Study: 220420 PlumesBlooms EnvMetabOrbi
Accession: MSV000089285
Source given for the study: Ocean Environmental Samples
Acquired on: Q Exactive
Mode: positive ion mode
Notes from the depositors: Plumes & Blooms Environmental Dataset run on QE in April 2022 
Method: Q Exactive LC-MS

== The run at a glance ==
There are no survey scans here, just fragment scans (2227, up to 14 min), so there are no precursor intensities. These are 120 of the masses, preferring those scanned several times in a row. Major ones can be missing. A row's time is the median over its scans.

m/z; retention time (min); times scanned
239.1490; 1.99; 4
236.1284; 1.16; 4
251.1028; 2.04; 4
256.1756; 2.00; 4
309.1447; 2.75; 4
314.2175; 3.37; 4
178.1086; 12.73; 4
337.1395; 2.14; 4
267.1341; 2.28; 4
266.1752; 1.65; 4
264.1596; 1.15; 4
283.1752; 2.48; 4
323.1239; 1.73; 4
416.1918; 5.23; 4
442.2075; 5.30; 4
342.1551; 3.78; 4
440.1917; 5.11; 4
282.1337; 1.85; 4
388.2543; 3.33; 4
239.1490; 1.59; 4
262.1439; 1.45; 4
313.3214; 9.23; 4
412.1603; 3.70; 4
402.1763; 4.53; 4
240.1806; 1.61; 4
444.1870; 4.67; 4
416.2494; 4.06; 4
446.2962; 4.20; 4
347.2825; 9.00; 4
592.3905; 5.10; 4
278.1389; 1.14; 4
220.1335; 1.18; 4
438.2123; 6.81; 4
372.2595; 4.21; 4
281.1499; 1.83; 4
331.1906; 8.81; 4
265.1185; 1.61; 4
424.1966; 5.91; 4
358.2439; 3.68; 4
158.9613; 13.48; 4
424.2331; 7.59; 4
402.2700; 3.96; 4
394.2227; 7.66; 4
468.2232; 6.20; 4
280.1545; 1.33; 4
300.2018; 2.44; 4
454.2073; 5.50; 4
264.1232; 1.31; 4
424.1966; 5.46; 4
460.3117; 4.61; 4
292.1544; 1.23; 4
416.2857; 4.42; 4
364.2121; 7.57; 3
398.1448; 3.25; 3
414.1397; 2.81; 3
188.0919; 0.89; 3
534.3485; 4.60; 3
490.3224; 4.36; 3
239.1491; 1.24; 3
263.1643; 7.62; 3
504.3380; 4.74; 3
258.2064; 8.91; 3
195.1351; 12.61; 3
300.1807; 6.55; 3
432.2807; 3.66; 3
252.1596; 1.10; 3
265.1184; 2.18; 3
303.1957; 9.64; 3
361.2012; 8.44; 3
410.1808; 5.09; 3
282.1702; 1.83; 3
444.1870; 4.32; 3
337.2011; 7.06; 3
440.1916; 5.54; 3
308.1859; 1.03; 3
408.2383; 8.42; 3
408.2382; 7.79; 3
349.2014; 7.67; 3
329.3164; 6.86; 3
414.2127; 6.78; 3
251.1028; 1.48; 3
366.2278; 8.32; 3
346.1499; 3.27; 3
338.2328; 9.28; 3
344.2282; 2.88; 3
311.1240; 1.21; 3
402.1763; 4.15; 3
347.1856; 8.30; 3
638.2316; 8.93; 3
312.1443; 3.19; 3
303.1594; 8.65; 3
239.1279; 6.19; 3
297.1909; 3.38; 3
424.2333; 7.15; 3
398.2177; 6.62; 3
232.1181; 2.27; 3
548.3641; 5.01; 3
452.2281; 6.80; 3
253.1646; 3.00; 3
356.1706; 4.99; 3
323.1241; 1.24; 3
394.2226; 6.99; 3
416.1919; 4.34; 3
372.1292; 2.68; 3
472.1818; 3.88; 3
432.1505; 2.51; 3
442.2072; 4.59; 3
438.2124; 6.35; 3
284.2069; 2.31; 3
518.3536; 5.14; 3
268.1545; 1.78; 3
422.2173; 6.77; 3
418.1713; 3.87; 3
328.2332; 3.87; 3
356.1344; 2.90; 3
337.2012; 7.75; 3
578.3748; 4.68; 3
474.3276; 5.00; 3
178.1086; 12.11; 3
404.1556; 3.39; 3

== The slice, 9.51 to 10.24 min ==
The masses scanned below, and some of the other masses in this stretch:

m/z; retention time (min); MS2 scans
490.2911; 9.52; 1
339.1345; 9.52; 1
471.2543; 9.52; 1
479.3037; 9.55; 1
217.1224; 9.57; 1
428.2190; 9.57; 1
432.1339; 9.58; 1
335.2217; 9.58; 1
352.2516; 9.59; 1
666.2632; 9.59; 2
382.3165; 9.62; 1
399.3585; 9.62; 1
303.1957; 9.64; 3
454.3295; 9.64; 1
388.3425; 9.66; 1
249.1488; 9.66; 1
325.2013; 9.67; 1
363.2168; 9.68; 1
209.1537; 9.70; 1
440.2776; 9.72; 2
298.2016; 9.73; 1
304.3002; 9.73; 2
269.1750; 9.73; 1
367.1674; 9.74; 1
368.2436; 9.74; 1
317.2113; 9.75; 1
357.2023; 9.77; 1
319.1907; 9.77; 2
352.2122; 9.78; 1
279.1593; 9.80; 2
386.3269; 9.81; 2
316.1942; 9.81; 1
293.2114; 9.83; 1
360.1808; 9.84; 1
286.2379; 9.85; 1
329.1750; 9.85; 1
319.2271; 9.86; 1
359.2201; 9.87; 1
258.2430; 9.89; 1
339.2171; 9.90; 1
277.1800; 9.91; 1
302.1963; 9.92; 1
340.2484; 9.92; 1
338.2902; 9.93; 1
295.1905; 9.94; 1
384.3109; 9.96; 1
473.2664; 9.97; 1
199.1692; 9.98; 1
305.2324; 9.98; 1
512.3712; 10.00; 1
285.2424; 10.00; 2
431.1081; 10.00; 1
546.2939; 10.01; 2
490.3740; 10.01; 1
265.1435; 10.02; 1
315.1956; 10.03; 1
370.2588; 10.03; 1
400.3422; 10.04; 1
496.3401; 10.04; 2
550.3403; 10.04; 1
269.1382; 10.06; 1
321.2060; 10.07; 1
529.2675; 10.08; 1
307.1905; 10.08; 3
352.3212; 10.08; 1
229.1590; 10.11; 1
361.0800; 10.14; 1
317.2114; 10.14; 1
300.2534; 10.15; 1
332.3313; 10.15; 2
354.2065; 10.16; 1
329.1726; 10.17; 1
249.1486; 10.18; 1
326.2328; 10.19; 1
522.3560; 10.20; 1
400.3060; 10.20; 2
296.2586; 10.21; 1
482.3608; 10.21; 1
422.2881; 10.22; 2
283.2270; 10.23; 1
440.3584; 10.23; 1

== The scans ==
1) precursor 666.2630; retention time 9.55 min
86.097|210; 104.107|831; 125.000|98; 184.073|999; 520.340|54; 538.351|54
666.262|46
By mass alone: 104.107 C5H14NO+, 86.097 C5H12N+.

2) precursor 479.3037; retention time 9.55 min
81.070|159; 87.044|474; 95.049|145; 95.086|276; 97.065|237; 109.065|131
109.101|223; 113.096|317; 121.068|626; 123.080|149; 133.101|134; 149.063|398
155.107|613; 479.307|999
Tentative formulas, best first: C24H47O7S+ 0.84. If right, neutral C24H46O7S, [M+H]+. If C24H47O7S+: assigned ions: 155.107 C9H15O2+, 149.063 C6H13O2S+, 133.101 C10H13+, 123.080 C8H11O+, 121.068 C5H13OS+, 113.096 C7H13O+, 109.101 C8H13+, 109.065 C7H9O+, 97.065 C6H9O+, 95.086 C7H11+, 95.049 C6H7O+, 87.044 C4H7O2+, 81.070 C6H9+.

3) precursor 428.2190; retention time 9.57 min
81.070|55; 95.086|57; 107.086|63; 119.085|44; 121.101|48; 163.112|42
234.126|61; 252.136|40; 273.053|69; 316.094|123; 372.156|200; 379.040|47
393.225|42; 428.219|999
Neutral losses: C4H8 to 372.156. By mass alone: 163.112 C11H15O+, 121.101 C9H13+, 119.085 C9H11+, 107.086 C8H11+, 95.086 C7H11+, 81.070 C6H9+.

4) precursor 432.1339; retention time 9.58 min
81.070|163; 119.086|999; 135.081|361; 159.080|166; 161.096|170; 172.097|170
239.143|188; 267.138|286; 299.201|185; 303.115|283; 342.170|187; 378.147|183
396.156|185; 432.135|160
By mass alone: 172.097 C8H14NO3+, 135.081 C9H11O+, 119.086 C9H11+, 81.070 C6H9+.

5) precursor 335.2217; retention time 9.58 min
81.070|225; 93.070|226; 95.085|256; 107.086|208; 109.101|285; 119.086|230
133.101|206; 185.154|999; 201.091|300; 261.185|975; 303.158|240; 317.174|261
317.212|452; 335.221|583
The ion is C20H31O4+. This scan alone may not settle the call.
Fragment ions: 81.070 C6H9+ | 93.070 C7H9+ | 95.085 C7H11+ | 107.086 C8H11+ | 109.101 C8H13+ | 119.086 C9H11+ | 133.101 C10H13+ | 185.154 C11H21O2+ loss of C9H10O2 | 261.185 C17H25O2+ loss of C3H6O2 | 317.212 C20H29O3+ loss of H2O | 335.221 precursor

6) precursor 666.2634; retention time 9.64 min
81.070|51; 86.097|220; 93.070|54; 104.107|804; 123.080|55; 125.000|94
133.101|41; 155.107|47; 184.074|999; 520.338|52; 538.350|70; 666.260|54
By mass alone: 123.080 C8H11O+, 104.107 C5H14NO+, 93.070 C7H9+, 86.097 C5H12N+, 81.070 C6H9+.

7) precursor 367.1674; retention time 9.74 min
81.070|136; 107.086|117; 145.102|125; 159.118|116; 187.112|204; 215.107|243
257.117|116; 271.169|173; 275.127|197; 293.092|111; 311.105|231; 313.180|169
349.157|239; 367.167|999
Neutral losses: H2O to 349.157, C4H8 to 311.105. By mass alone: 145.102 C11H13+, 107.086 C8H11+, 81.070 C6H9+.

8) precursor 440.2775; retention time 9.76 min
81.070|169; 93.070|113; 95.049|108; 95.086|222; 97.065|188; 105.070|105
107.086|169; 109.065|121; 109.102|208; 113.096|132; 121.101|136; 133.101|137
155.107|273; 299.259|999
Fragments are those of a lysophosphatidylethanolamine. Mass fits LPE 15:0, C20H42NO7P, as [M+H]+. The spectrum gives chain length, not branching or attachment site.
Fragment ions: 81.070 C6H9+ | 93.070 C7H9+ | 95.049 C6H7O+ | 95.086 C7H11+ | 97.065 C6H9O+ | 105.070 C8H9+ | 107.086 C8H11+ | 109.065 C7H9O+ | 109.102 C8H13+ | 113.096 C7H13O+ | 121.101 C9H13+ | 133.101 C10H13+ | 155.107 C9H15O2+ | 299.259 C18H35O3+ loss of C2H8NO4P

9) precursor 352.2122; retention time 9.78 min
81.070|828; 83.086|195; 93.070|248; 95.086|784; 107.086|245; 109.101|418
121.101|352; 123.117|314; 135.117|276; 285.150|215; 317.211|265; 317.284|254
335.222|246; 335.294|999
Ion C19H30NO5+, likely [M+NH4]+ of C19H26O5; structure open.
Fragment ions: 81.070 C6H9+ | 83.086 C6H11+ | 93.070 C7H9+ | 95.086 C7H11+ | 107.086 C8H11+ | 109.101 C8H13+ | 121.101 C9H13+ | 123.117 C9H15+ | 135.117 C10H15+ | 285.150 C18H21O3+

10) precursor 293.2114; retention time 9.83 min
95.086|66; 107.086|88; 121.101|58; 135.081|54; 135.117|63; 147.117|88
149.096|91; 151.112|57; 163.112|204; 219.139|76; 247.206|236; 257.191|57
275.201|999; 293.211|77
The ion is C18H29O3+.
Fragment ions: 95.086 C7H11+ loss of C11H18O3 | 107.086 C8H11+ loss of C10H18O3 | 121.101 C9H13+ loss of C9H16O3 | 135.081 C9H11O+ loss of C9H18O2 | 135.117 C10H15+ loss of C8H14O3 | 147.117 C11H15+ loss of C7H14O3 | 149.096 C10H13O+ loss of C8H16O2 | 151.112 C10H15O+ loss of C8H14O2 | 163.112 C11H15O+ loss of C7H14O2 | 219.139 C14H19O2+ loss of C4H10O | 247.206 C17H27O+ loss of CH2O2 | 275.201 C18H27O2+ loss of H2O | 293.211 precursor

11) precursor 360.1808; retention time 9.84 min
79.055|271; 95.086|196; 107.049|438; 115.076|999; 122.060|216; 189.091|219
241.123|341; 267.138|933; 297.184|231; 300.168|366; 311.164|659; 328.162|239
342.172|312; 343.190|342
The ion is C20H26NO5+.
Fragment ions: 79.055 C6H7+ | 95.086 C7H11+ | 107.049 C7H7O+ | 115.076 C6H11O2+ | 122.060 C7H8NO+ | 189.091 C12H13O2+ loss of C8H13NO3 | 241.123 C16H17O2+ loss of C4H9NO3 | 267.138 C18H19O2+ loss of C2H7NO3

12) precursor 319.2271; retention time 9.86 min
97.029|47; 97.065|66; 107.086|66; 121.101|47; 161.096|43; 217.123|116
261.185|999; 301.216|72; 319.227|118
The ion is C20H31O3+.
Fragment ions: 97.029 C5H5O2+ | 97.065 C6H9O+ | 107.086 C8H11+ | 121.101 C9H13+ loss of C11H18O3 | 161.096 C11H13O+ loss of C9H18O2 | 217.123 C14H17O2+ loss of C6H14O | 261.185 C17H25O2+ loss of C3H6O | 301.216 C20H29O2+ loss of H2O | 319.227 precursor

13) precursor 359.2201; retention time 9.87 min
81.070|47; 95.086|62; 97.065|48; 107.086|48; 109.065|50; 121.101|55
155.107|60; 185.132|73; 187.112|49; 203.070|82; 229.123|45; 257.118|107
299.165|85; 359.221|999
By mass alone: 155.107 C9H15O2+, 121.101 C9H13+, 109.065 C7H9O+, 107.086 C8H11+, 97.065 C6H9O+, 95.086 C7H11+, 81.070 C6H9+.

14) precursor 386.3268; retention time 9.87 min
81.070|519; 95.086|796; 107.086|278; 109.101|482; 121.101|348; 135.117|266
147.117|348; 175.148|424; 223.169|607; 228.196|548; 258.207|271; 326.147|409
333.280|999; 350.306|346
Best ion formula, uncertain: C22H44NO4+.
Fragment ions: 81.070 C6H9+ | 95.086 C7H11+ | 107.086 C8H11+ | 109.101 C8H13+ | 121.101 C9H13+ | 135.117 C10H15+ | 147.117 C11H15+ | 175.148 C13H19+ | 228.196 C13H26NO2+ loss of C9H18O2 | 258.207 C14H28NO3+ loss of C8H16O | 333.280 C22H37O2+ loss of 2 H2O + NH3 | 350.306 C22H40NO2+ loss of 2 H2O

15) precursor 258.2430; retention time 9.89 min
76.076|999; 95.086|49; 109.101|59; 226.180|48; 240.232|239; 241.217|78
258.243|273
Putatively Lauric isopropanolamide (C15H31NO2, [M+H]+): CCCCCCCCCCCC(=O)NCC(C)O Chain, branch and double-bond positions are not determined.
Fragment ions: 76.076 C3H10NO+ loss of C12H22O | 95.086 C7H11+ | 109.101 C8H13+ | 240.232 C15H30NO+ loss of H2O | 241.217 C15H29O2+ loss of NH3 | 258.243 precursor

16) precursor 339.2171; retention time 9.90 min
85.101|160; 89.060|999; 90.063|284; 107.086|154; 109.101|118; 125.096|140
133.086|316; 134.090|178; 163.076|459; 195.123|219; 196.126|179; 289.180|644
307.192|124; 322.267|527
Ion C19H31O5+, likely [M+H]+ of C19H30O5; structure open.
Fragment ions: 85.101 C6H13+ | 107.086 C8H11+ | 109.101 C8H13+ | 125.096 C8H13O+ | 163.076 C10H11O2+ loss of C9H20O3 | 195.123 C8H19O5+ loss of C11H12 | 289.180 C18H25O3+ | 307.192 C18H27O4+ loss of CH4O

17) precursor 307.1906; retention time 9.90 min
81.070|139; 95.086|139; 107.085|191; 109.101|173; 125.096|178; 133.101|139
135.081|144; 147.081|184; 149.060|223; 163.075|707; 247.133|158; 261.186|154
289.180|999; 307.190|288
Tentatively the lipid FA 18:5;O2 (C18H26O4, [M+H]+).
Fragment ions: 81.070 C6H9+ | 95.086 C7H11+ | 107.085 C8H11+ | 109.101 C8H13+ loss of C10H14O4 | 125.096 C8H13O+ loss of C10H14O3 | 133.101 C10H13+ loss of C8H14O4 | 135.081 C9H11O+ loss of C9H16O3 | 147.081 C10H11O+ loss of C8H16O3 | 149.060 C9H9O2+ loss of C9H18O2 | 163.075 C10H11O2+ loss of C8H16O2 | 247.133 C15H19O3+ loss of C3H8O | 261.186 C17H25O2+ loss of CH2O2 | 289.180 C18H25O3+ loss of H2O | 307.190 precursor

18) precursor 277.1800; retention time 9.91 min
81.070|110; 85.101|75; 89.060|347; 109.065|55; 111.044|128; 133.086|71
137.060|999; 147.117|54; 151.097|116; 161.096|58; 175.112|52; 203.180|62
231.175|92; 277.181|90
The ion is C17H25O3+. This scan alone may not settle the call.
Fragment ions: 81.070 C6H9+ loss of C11H16O3 | 85.101 C6H13+ loss of C11H12O3 | 109.065 C7H9O+ loss of C10H16O2 | 111.044 C6H7O2+ loss of C11H18O | 137.060 C8H9O2+ loss of C9H16O | 147.117 C11H15+ loss of C6H10O3 | 161.096 C11H13O+ loss of C6H12O2 | 175.112 C12H15O+ loss of C5H10O2 | 203.180 C15H23+ loss of C2H2O3 | 231.175 C16H23O+ loss of CH2O2 | 277.181 precursor

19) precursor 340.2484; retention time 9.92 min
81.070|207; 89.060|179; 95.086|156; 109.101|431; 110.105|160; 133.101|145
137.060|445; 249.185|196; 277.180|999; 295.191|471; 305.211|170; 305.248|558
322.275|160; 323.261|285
The ion is C19H34NO4+.
Fragment ions: 81.070 C6H9+ | 95.086 C7H11+ | 109.101 C8H13+ | 133.101 C10H13+ | 137.060 C8H9O2+ | 249.185 C16H25O2+ loss of C3H9NO2 | 277.180 C17H25O3+ | 295.191 C17H27O4+ loss of C2H7N | 305.211 C19H29O3+ loss of H2O + NH3

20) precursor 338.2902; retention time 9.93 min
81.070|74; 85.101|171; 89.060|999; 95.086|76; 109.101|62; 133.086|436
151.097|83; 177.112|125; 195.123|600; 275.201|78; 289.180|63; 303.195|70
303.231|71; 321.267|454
Ion C17H40NO5+, likely [M+NH4]+ of C17H36O5; structure open.
Possible structures for C17H36O5 [M+NH4]+ (probability): 2-[2-[2-(2-nonoxyethoxy)ethoxy]ethoxy]ethanol, CCCCCCCCCOCCOCCOCCOCCO: 34% | 2-[2-[2-[2-(7-methyloctoxy)ethoxy]ethoxy]ethoxy]ethanol, CC(C)CCCCCCOCCOCCOCCOCCO: 6% | none of these: 60%
Fragment ions: 81.070 C6H9+ | 85.101 C6H13+ | 95.086 C7H11+ | 109.101 C8H13+ | 151.097 C6H15O4+ loss of C11H25NO | 195.123 C8H19O5+ loss of C9H21N

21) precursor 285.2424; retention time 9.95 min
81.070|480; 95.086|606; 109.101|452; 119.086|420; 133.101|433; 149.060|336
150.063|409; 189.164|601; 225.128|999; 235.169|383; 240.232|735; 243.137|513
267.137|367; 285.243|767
The ion is C17H33O3+. This scan alone may not settle the call.

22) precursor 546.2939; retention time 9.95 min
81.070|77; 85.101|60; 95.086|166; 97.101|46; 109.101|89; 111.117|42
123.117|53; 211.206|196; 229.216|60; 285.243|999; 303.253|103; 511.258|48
Tentatively the lipid SQMG 14:0 (C23H44O11S, [M+NH4]+).
Fragment ions: 81.070 C6H9+ | 85.101 C6H13+ | 95.086 C7H11+ | 97.101 C7H13+ | 109.101 C8H13+ | 111.117 C8H15+ | 123.117 C9H15+ | 211.206 C14H27O+ | 229.216 C14H29O2+ | 285.243 C17H33O3+ | 303.253 C17H35O4+ | 511.258 C23H43O10S+ loss of H2O + NH3

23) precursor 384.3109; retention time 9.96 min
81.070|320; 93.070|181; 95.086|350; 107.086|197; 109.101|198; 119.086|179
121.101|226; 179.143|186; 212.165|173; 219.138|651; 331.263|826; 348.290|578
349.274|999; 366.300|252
The ion is C22H42NO4+.
Fragment ions: 81.070 C6H9+ | 93.070 C7H9+ | 95.086 C7H11+ | 107.086 C8H11+ | 109.101 C8H13+ | 119.086 C9H11+ | 121.101 C9H13+ | 179.143 C12H19O+ | 212.165 C12H22NO2+ loss of C10H20O2 | 331.263 C22H35O2+ loss of 2 H2O + NH3 | 348.290 C22H38NO2+ loss of 2 H2O | 349.274 C22H37O3+ loss of H2O + NH3 | 366.300 C22H40NO3+ loss of H2O

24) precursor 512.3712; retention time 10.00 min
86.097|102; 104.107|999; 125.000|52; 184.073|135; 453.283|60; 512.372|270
Ion C25H55NO7P+, likely [M+H]+ of C25H54NO7P; structure open.
Possible structures for C25H54NO7P [M+H]+ (probability): 1-O-(2-methoxyhexadecyl)-glycerol-3-phosphocholine, CCCCCCCCCCCCCCC(COCC(O)COP(=O)([O-])OCC[N+](C)(C)C)OC: 47% | none of these: 53%
Fragment ions: 86.097 C5H12N+ | 104.107 C5H14NO+ | 125.000 C2H6O4P+ | 184.073 C5H15NO4P+ | 512.372 precursor

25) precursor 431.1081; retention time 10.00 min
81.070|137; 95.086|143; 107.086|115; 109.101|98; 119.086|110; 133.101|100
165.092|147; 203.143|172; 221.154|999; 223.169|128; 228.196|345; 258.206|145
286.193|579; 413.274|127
By mass alone: 133.101 C10H13+, 119.086 C9H11+, 109.101 C8H13+, 107.086 C8H11+, 95.086 C7H11+, 81.070 C6H9+.

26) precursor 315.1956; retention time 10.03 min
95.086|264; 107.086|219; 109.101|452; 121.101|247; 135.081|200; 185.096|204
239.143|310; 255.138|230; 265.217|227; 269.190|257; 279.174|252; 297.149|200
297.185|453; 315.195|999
The ion is C20H27O3+.
Fragment ions: 95.086 C7H11+ | 107.086 C8H11+ | 109.101 C8H13+ | 121.101 C9H13+ loss of C11H14O3 | 135.081 C9H11O+ loss of C11H16O2 | 185.096 C13H13O+ loss of C7H14O2 | 239.143 C17H19O+ loss of C3H8O2 | 255.138 C17H19O2+ loss of C3H8O | 269.190 C19H25O+ loss of CH2O2 | 279.174 C20H23O+ loss of 2 H2O | 297.185 C20H25O2+ loss of H2O | 315.195 precursor

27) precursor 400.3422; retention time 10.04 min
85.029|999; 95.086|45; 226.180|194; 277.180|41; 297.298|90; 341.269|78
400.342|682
acylcarnitine; CAR 16:0; C23H45NO4; [M+H]+. Branching and the place of the chain on the backbone are not determined.
Fragment ions: 85.029 C4H5O2+ | 95.086 C7H11+ | 226.180 C13H24NO2+ loss of C10H22O2 | 341.269 C20H37O4+ loss of C3H9N | 400.342 precursor

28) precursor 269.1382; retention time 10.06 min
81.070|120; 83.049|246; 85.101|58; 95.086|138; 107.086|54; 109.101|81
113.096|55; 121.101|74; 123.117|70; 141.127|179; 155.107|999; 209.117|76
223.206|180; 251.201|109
Ion C14H21O5+, likely [M+H]+ of C14H20O5; structure open.
Fragment ions: 81.070 C6H9+ loss of C8H12O5 | 83.049 C5H7O+ loss of C9H14O4 | 85.101 C6H13+ loss of C8H8O5 | 95.086 C7H11+ loss of C7H10O5 | 107.086 C8H11+ loss of C6H10O5 | 109.101 C8H13+ loss of C6H8O5 | 113.096 C7H13O+ loss of C7H8O4 | 121.101 C9H13+ loss of C5H8O5 | 123.117 C9H15+ loss of C5H6O5 | 141.127 C9H17O+ loss of C5H4O4 | 155.107 C9H15O2+ loss of C5H6O3 | 209.117 C12H17O3+ loss of C2H4O2

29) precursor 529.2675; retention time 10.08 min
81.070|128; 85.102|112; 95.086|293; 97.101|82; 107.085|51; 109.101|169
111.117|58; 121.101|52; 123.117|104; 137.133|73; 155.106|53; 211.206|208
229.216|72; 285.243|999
Elutes with scan 22, and together they fit one molecule, C23H44O11S, as [M+NH4]+ there and [M+H]+ here. Likely the lipid SQMG 14:0 (C23H44O11S, [M+H]+).
Fragment ions: 81.070 C6H9+ | 85.102 C6H13+ | 95.086 C7H11+ | 97.101 C7H13+ | 107.085 C8H11+ | 109.101 C8H13+ | 111.117 C8H15+ | 121.101 C9H13+ | 123.117 C9H15+ | 137.133 C10H17+ | 155.106 C9H15O2+ | 211.206 C14H27O+ | 229.216 C14H29O2+ | 285.243 C17H33O3+

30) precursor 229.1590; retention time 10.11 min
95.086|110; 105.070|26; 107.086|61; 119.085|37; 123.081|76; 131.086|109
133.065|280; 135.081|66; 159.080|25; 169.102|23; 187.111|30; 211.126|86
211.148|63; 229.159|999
The ion is C16H21O+.
Fragment ions: 95.086 C7H11+ loss of C9H10O | 105.070 C8H9+ loss of C8H12O | 107.086 C8H11+ loss of C8H10O | 119.085 C9H11+ loss of C7H10O | 123.081 C8H11O+ loss of C8H10 | 131.086 C10H11+ loss of C6H10O | 133.065 C9H9O+ loss of C7H12 | 135.081 C9H11O+ loss of C7H10 | 159.080 C11H11O+ loss of C5H10 | 169.102 C13H13+ loss of C3H8O | 187.111 C13H15O+ loss of C3H6 | 211.148 C16H19+ loss of H2O | 229.159 precursor

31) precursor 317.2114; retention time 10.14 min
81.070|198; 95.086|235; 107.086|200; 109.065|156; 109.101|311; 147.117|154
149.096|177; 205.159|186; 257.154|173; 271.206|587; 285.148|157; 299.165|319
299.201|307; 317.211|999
The ion is C20H29O3+.
Possible structures for C20H28O3 [M+H]+ (probability): C=C1CCC2C(C)(C(=O)O)CCCC2(C)C1CCc1ccoc1: 7% | Hardwickic acid, CC1CCC2(C)C(C(=O)O)=CCCC2C1(C)CCc1ccoc1: 5% | CC1=CCCC2C1(C)CCC(C(=O)O)C2(C)CCc1ccoc1: 5% | CC1=CCCC2C1(C)CCC(C)C2(CCc1ccoc1)C(=O)O: 4% | Spongia-13(16),14-dien-19-oic acid, CC1(C(=O)O)CCCC2(C)C1CCC1(C)c3cocc3CCC12: 4% | none of these: 75%
Fragment ions: 81.070 C6H9+ | 95.086 C7H11+ | 107.086 C8H11+ | 109.065 C7H9O+ | 109.101 C8H13+ | 147.117 C11H15+ loss of C9H14O3 | 149.096 C10H13O+ loss of C10H16O2 | 205.159 C14H21O+ loss of C6H8O2 | 257.154 C17H21O2+ loss of C3H8O | 271.206 C19H27O+ loss of CH2O2 | 299.201 C20H27O2+ loss of H2O | 317.211 precursor

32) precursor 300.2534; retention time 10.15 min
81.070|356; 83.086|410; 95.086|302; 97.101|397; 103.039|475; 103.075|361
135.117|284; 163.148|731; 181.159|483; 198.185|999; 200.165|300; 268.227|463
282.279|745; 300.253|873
The ion is C17H34NO3+.
Fragment ions: 81.070 C6H9+ | 83.086 C6H11+ | 95.086 C7H11+ | 97.101 C7H13+ | 103.039 C4H7O3+ loss of C13H27N | 103.075 C5H11O2+ loss of C12H23NO | 135.117 C10H15+ | 163.148 C12H19+ | 181.159 C12H21O+ loss of C5H13NO2 | 198.185 C12H24NO+ loss of C5H10O2 | 200.165 C11H22NO2+ loss of C6H12O | 268.227 C16H30NO2+ loss of CH4O | 300.253 precursor

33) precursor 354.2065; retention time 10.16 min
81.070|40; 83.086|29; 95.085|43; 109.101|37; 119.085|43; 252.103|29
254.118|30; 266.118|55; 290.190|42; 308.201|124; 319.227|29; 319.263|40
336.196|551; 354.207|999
The ion is C22H28NO3+.
Fragment ions: 81.070 C6H9+ | 83.086 C6H11+ | 95.085 C7H11+ | 109.101 C8H13+ | 119.085 C9H11+ | 252.103 C16H14NO2+ loss of C6H14O | 254.118 C16H16NO2+ loss of C6H12O | 266.118 C17H16NO2+ loss of C5H12O | 290.190 C21H24N+ loss of CH2O2 + H2O | 308.201 C21H26NO+ loss of CH2O2 | 336.196 C22H26NO2+ loss of H2O | 354.207 precursor

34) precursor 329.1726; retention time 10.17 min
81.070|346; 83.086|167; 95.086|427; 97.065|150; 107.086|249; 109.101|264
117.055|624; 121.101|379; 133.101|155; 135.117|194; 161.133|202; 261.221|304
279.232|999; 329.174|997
Best ion formula, uncertain: C18H26NaO4+. Another ion of the same compound would help confirm this.
Fragment ions: 81.070 C6H9+ | 83.086 C6H11+ | 95.086 C7H11+ | 97.065 C6H9O+ | 107.086 C8H11+ | 109.101 C8H13+ | 117.055 C5H9O3+ | 121.101 C9H13+ | 133.101 C10H13+ loss of C8H13NaO4 | 135.117 C10H15+ loss of C8H11NaO4 | 161.133 C12H17+ loss of C6H9NaO4 | 329.174 precursor

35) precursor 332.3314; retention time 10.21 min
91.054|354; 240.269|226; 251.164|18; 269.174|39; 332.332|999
Benzyl-dimethyl-tetradecylammonium, CCCCCCCCCCCCCC[N+](C)(C)Cc1ccccc1 or a close isomer (C23H42N, [M]+). Class: Benzene and substituted derivatives.
Fragment ions: 91.054 C7H7+ | 240.269 C16H34N+ loss of C7H8 | 332.332 precursor

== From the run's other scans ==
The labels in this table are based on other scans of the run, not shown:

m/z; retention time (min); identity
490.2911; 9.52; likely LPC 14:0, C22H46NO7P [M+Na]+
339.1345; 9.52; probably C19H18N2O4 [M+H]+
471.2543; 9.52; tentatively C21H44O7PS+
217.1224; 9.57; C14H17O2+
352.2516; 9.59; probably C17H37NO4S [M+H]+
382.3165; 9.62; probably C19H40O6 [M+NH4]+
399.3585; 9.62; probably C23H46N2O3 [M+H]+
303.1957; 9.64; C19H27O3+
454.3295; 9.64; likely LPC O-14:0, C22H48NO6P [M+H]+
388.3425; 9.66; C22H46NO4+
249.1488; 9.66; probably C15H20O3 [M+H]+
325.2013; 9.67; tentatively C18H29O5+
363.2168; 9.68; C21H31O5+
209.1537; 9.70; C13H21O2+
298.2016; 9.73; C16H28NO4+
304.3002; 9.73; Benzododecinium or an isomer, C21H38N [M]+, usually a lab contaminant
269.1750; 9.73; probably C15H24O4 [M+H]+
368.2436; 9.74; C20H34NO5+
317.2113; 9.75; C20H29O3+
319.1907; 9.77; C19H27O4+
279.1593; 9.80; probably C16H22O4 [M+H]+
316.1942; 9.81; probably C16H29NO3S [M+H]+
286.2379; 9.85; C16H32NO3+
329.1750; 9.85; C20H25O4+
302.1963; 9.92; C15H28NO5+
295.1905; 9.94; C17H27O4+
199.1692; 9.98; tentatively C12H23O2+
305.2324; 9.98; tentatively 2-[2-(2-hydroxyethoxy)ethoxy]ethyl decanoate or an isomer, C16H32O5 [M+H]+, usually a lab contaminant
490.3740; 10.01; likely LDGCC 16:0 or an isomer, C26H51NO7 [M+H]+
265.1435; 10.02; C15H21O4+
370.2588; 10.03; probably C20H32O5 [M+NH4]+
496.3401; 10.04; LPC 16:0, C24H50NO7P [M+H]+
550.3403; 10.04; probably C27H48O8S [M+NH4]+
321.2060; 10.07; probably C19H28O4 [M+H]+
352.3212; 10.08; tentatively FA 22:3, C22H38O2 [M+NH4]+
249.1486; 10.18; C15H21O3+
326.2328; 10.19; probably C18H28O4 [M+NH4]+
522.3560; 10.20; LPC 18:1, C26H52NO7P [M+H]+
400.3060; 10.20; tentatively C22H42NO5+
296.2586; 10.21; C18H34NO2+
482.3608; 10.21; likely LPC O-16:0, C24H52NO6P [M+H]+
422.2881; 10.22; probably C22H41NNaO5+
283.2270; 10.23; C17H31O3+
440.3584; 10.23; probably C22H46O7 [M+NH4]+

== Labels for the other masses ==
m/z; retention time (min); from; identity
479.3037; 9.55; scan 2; unassigned
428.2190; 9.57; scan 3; unassigned
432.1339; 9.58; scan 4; unassigned
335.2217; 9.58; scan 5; probably C20H31O4+
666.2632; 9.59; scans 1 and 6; unassigned
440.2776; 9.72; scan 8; LPE 15:0, C20H42NO7P [M+H]+
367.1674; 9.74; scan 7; unassigned
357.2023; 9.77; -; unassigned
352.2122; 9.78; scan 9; probably C19H26O5 [M+NH4]+
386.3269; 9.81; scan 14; tentatively C22H44NO4+
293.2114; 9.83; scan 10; C18H29O3+
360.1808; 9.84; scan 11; C20H26NO5+
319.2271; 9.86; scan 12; C20H31O3+
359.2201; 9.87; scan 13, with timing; probably [M+K]+ of the molecule that gives 338.2902 (C17H36O5)
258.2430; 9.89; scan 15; putatively Lauric isopropanolamide or an isomer, C15H31NO2 [M+H]+
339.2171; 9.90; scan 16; probably C19H30O5 [M+H]+
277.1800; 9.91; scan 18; probably C17H25O3+
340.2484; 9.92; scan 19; C19H34NO4+
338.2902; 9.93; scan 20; probably C17H36O5 [M+NH4]+
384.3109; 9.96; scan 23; C22H42NO4+
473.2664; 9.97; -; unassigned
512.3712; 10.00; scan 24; probably C25H54NO7P [M+H]+
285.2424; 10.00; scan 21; probably C17H33O3+
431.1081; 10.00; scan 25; unassigned
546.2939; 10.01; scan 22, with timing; probably [M+NH4]+ of the molecule that gives 529.2675 (likely SQMG 14:0)
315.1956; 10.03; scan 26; C20H27O3+
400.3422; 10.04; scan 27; CAR 16:0, C23H45NO4 [M+H]+
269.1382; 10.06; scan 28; probably C14H20O5 [M+H]+
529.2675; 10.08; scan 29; likely SQMG 14:0, C23H44O11S [M+H]+
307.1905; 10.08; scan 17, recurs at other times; tentatively FA 18:5;O2, C18H26O4 [M+H]+ (perhaps background, or a peak's tail)
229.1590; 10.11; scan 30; C16H21O+
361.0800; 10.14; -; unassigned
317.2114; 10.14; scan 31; C20H29O3+
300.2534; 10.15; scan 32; C17H34NO3+
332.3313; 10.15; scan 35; Benzyl-dimethyl-tetradecylammonium or an isomer, C23H42N [M]+, usually a lab contaminant
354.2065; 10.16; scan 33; C22H28NO3+
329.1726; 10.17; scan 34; tentatively C18H26NaO4+

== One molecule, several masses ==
- At 9.93 min, 2 masses probably come from one molecule, C17H36O5: 338.2902 [M+NH4]+ and 359.2201 [M+K]+.
- At 10.08 min, 2 masses probably come from one molecule, likely SQMG 14:0 (C23H44O11S): 529.2675 [M+H]+ and 546.2939 [M+NH4]+.